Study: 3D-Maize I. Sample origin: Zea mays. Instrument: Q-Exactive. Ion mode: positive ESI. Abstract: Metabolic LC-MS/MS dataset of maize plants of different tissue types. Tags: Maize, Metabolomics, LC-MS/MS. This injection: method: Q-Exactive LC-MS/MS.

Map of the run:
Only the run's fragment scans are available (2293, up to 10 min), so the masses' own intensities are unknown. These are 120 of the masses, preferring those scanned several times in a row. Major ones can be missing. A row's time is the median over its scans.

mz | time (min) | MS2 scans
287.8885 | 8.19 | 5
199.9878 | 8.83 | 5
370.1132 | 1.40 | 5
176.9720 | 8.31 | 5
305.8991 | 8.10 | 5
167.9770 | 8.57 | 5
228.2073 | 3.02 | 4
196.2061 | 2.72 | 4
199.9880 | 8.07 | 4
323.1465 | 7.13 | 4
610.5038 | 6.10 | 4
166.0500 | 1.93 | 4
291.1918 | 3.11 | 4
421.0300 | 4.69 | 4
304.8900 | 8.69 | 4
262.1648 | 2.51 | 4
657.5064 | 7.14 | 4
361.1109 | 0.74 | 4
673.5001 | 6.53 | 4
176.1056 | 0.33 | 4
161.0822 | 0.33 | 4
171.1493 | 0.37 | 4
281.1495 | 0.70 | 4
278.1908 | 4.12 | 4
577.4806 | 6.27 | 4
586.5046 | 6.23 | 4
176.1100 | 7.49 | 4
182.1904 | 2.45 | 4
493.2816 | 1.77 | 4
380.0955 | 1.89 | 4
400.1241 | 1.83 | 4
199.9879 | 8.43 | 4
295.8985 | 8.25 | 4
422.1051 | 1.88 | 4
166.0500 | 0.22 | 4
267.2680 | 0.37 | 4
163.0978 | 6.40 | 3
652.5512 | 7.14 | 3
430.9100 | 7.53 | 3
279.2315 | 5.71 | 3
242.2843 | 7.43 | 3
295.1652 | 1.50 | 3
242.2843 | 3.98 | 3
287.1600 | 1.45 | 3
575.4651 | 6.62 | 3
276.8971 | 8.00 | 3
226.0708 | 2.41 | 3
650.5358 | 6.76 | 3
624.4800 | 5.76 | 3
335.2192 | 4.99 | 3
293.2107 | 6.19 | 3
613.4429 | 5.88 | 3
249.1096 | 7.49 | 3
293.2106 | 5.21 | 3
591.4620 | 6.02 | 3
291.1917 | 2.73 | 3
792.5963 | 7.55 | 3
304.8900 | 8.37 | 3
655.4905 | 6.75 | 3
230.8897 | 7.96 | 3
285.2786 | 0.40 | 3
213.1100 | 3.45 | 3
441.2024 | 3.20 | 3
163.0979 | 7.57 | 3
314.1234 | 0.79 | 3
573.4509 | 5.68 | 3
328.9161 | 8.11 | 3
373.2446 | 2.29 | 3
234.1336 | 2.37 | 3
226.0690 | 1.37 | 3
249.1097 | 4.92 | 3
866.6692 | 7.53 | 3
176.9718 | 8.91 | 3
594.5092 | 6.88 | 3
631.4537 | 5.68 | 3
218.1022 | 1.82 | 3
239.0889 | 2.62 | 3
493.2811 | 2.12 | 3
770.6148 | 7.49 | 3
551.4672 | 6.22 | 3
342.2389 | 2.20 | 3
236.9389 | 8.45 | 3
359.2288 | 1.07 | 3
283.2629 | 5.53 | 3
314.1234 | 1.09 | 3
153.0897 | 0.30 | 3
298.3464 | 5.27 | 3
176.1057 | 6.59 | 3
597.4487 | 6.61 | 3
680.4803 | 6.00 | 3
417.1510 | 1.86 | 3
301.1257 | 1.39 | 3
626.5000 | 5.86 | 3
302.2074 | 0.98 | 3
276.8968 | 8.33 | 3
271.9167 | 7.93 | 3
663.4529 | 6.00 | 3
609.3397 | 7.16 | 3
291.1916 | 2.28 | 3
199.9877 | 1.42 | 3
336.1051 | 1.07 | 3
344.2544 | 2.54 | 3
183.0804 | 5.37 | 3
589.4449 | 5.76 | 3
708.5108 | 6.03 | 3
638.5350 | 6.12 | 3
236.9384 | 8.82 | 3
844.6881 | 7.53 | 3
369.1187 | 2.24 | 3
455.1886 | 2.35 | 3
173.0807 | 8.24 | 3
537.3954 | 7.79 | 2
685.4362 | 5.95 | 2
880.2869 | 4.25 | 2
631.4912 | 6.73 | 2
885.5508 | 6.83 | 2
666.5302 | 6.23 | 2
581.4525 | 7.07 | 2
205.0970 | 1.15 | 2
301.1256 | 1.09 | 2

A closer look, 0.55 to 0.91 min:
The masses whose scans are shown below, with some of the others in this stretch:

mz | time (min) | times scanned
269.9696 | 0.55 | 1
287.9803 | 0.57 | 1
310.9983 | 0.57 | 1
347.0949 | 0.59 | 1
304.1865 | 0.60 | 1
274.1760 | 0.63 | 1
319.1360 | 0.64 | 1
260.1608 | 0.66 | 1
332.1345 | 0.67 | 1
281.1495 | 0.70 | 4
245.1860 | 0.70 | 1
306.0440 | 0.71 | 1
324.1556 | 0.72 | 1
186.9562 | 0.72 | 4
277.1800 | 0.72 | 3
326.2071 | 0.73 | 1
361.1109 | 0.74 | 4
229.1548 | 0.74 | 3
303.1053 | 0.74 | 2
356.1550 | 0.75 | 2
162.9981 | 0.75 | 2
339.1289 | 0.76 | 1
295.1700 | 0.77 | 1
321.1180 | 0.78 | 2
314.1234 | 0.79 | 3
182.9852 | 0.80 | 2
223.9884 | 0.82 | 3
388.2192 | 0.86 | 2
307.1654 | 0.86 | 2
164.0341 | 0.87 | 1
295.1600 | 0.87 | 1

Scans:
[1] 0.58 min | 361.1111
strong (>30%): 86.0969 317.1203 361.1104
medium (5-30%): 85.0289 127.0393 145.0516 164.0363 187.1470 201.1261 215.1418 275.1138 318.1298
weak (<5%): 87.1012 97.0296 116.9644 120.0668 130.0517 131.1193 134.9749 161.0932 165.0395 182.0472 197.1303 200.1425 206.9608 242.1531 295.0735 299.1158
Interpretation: By mass alone: 145.0516 C7H5N4+, 127.0393 C6H7O3+, 86.0969 C5H12N+, 85.0289 C4H5O2+. Commonly read as 86.0969 (leucine or isoleucine immonium), though other structures fit. No confident formula. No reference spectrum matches.

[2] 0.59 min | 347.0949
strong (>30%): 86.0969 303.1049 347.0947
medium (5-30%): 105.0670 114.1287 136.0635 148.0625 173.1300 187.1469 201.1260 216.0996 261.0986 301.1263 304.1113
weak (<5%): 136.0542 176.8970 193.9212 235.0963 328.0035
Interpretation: Neutral losses: CO2 to 303.1049. By mass alone: 86.0969 C5H12N+. Commonly read as 86.0969 (leucine or isoleucine immonium), though other structures fit. No confident formula. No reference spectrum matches.

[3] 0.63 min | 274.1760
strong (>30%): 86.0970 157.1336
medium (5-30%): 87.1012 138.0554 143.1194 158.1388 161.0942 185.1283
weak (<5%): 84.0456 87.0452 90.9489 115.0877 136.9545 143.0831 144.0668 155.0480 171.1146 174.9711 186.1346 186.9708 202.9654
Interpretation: Tentative composition C12H24N3O4+. This spectrum alone may not be enough to confirm it.
Chance of each structure for C12H23N3O4 [M+H]+: Leu-Ala-Ala, CC(C)CC(N)C(=O)NC(C)C(=O)NC(C)C(=O)O 0.10; Ile-Ala-Ala, CCC(C)C(N)C(=O)NC(C)C(=O)NC(C)C(=O)O 0.09; not listed 0.81

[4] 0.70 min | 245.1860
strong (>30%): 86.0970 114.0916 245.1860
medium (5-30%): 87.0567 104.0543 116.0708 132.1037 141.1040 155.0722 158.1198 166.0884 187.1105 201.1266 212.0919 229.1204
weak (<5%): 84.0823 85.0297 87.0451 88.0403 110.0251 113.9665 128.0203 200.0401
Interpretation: Likely formula C12H24N2O3 ([M+H]+, ion C12H25N2O3+). Likely class: Carboxylic acids and derivatives.
Chance of each structure for C12H24N2O3 [M+H]+: 2-(6-aminohexanoylamino)-4-methylpentanoic acid, CC(C)CC(NC(=O)CCCCCN)C(=O)O 0.13; not listed 0.87

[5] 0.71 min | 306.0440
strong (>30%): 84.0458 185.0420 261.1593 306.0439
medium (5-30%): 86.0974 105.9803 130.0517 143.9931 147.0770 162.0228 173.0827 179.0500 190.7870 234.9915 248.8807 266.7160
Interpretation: No confident formula. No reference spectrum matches.

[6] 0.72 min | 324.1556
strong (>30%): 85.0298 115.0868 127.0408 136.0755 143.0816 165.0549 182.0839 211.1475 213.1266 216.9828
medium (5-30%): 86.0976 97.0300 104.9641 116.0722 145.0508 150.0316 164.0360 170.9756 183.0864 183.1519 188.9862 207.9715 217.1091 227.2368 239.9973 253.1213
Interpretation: Likely formula C15H21N3O5 ([M+H]+, ion C15H22N3O5+). Likely class: Carboxylic acids and derivatives.
Chance of each structure for C15H21N3O5 [M+H]+: Ala-Ala-Tyr, CC(N)C(=O)NC(C)C(=O)NC(Cc1ccc(O)cc1)C(=O)O 0.38; not listed 0.62

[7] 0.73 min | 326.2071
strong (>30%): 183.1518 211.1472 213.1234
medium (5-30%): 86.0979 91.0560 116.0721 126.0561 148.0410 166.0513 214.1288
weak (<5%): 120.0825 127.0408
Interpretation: Tentative composition C16H28N3O4+. This spectrum alone may not be enough to confirm it.

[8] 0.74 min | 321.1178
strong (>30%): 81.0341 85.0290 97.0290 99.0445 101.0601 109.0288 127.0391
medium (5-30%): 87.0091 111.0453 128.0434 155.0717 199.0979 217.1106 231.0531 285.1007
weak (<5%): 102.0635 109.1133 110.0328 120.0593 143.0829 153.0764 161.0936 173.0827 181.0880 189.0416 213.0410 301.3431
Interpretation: Likely formula C13H20O9 ([M+H]+, ion C13H21O9+).

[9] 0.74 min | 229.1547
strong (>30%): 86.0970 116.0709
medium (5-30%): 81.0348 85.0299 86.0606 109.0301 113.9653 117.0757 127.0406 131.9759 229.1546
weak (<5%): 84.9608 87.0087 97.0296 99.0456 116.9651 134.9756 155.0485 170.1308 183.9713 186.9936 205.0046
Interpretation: Likely formula C11H20N2O3 ([M+H]+, ion C11H21N2O3+). Likely class: Carboxylic acids and derivatives.
Chance of each structure for C11H20N2O3 [M+H]+: H-Ile-Pro-OH, CCC(C)C(N)C(=O)N1CCCC1C(=O)O 0.20; Leucylproline, CC(C)CC(N)C(=O)N1CCCC1C(=O)O 0.09; not listed 0.71

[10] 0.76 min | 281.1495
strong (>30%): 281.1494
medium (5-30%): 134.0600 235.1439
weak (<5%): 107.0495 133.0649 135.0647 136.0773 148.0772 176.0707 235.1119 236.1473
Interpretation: Tentative composition C14H21N2O4+. Likely class: Carboxylic acids and derivatives.
Chance of each structure for C14H20N2O4 [M+H]+: CCC(C)C(N=Cc1c(CO)cnc(C)c1O)C(=O)O 0.17; Val-Tyr, CC(C)C(N)C(=O)NC(Cc1ccc(O)cc1)C(=O)O 0.03; not listed 0.80

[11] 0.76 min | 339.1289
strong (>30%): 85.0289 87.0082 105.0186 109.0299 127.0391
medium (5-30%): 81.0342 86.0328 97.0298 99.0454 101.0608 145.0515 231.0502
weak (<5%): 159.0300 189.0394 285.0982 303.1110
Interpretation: Likely formula C13H22O10 ([M+H]+, ion C13H23O10+).

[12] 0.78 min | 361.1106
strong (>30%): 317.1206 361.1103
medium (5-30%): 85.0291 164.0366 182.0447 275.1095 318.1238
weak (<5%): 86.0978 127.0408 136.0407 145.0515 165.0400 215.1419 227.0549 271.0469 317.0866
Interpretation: Appears at about the same time as scan 11, and together they fit one molecule, C13H22O10, as [M+H]+ there and [M+Na]+ here. So this ion is probably C13H22NaO10+.
Chance of each structure for C13H22O10 [M+Na]+: CC(O)C(C)OC1OC(COC(=O)CC(=O)O)C(O)C(O)C1O (in silico) 0.14; not listed 0.86

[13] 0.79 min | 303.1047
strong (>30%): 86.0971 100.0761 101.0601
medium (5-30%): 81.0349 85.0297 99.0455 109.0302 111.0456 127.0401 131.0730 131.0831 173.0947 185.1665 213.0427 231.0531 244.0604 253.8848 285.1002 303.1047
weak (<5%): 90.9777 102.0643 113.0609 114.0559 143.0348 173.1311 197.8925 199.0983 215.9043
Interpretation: By mass alone: 101.0601 C5H9O2+, 100.0761 C5H10NO+, 86.0971 C5H12N+. Commonly read as 86.0971 (leucine or isoleucine immonium), though other structures fit. No confident formula. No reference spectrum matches.

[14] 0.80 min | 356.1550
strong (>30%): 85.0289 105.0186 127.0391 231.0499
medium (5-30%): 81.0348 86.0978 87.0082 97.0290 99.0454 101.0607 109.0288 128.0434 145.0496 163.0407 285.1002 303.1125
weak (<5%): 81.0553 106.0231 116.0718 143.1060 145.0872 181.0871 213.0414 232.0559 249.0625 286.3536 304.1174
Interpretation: Elutes with scan 11, and together they fit one molecule, C13H22O10, as [M+H]+ there and [M+NH4]+ here. The ion is then C13H26NO10+.

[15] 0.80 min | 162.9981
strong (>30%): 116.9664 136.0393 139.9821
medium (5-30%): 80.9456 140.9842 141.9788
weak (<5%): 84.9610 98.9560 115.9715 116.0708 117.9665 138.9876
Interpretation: Likely inorganic or metal-containing ion.

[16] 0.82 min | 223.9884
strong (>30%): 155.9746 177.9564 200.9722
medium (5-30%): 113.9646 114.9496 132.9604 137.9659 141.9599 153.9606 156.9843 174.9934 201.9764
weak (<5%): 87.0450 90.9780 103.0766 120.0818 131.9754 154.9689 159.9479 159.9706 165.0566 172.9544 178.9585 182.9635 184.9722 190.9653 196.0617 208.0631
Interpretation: Likely inorganic or metal-containing ion.

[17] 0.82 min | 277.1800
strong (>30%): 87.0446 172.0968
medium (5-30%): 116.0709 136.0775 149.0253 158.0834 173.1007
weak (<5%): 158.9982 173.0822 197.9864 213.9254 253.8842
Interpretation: By mass alone: 87.0446 C4H7O2+. No confident formula. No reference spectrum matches.

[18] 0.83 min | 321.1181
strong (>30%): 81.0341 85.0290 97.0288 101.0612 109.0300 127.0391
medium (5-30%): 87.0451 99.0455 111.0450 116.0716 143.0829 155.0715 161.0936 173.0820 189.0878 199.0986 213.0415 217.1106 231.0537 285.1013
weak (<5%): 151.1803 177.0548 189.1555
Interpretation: Tentative composition C13H21O9+. This ion alone may not settle the call.

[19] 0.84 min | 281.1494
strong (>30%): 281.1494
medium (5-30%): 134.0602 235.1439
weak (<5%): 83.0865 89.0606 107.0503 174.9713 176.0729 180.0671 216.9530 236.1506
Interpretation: Neutral losses: CH2O2 to 235.1439. Tentative composition C14H21N2O4+. Likely class: Carboxylic acids and derivatives.
Chance of each structure for C14H20N2O4 [M+H]+: CCC(C)C(N=Cc1c(CO)cnc(C)c1O)C(=O)O 0.17; Val-Tyr, CC(C)C(N)C(=O)NC(Cc1ccc(O)cc1)C(=O)O 0.03; not listed 0.80

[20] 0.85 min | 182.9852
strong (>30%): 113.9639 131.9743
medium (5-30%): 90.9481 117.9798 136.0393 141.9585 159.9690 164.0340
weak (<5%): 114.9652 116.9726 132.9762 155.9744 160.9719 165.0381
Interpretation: Likely inorganic or metal-containing ion.

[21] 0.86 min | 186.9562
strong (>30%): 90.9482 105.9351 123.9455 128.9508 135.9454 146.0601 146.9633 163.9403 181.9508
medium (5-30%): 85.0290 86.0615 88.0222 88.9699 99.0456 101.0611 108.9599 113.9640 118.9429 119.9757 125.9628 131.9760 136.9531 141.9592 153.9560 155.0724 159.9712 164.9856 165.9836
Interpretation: Likely inorganic or metal-containing ion.

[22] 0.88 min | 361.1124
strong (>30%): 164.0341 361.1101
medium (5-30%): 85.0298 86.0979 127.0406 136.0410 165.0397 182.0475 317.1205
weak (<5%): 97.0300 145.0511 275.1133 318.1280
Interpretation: Elutes with scan 11, and the two masses fit one molecule, C13H22O10, as [M+H]+ there and [M+Na]+ here. Going by this scan only: Tentative composition C15H21O10+. This spectrum alone may not be enough to confirm it. Some main peaks are unassigned, so the spectrum may be mixed.

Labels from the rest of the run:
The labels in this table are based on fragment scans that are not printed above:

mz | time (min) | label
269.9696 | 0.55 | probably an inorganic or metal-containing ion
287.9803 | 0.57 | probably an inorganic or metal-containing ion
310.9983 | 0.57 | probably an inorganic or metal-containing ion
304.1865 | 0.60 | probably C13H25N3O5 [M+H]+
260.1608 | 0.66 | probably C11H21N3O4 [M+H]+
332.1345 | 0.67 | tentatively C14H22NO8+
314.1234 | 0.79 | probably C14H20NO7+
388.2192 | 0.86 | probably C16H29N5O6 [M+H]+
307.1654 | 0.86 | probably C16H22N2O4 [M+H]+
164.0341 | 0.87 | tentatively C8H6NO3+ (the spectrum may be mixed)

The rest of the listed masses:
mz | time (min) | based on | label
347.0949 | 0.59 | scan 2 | not assigned
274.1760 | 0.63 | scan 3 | tentatively C12H24N3O4+
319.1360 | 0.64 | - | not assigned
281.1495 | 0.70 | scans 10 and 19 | tentatively C14H21N2O4+
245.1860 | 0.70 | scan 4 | probably C12H24N2O3 [M+H]+
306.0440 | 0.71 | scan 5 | not assigned
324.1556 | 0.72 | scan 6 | probably C15H21N3O5 [M+H]+
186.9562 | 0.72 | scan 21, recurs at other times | probably an inorganic or metal-containing ion (perhaps background, or a peak's tail)
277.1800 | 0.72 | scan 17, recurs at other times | not assigned (perhaps background, or a peak's tail)
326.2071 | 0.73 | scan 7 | tentatively C16H28N3O4+
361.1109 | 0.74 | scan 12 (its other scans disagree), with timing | probably [M+Na]+ of the molecule that gives 339.1289 (C13H22O10)
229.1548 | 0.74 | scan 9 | probably C11H20N2O3 [M+H]+
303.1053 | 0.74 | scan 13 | not assigned
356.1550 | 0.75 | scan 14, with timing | probably [M+NH4]+ of the molecule that gives 339.1289 (C13H22O10)
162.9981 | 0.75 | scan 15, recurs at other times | probably an inorganic or metal-containing ion (perhaps background, or a peak's tail)
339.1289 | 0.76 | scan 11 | probably C13H22O10 [M+H]+
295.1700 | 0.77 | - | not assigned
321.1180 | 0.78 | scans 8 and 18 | probably C13H20O9 [M+H]+
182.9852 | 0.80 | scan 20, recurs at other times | probably an inorganic or metal-containing ion (perhaps background, or a peak's tail)
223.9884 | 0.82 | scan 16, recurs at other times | probably an inorganic or metal-containing ion (perhaps background, or a peak's tail)
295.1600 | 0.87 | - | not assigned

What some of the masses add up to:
- At 0.76 min, 3 masses probably come from one molecule, C13H22O10: 339.1289 [M+H]+, 361.1109 [M+Na]+ and 356.1550 [M+NH4]+.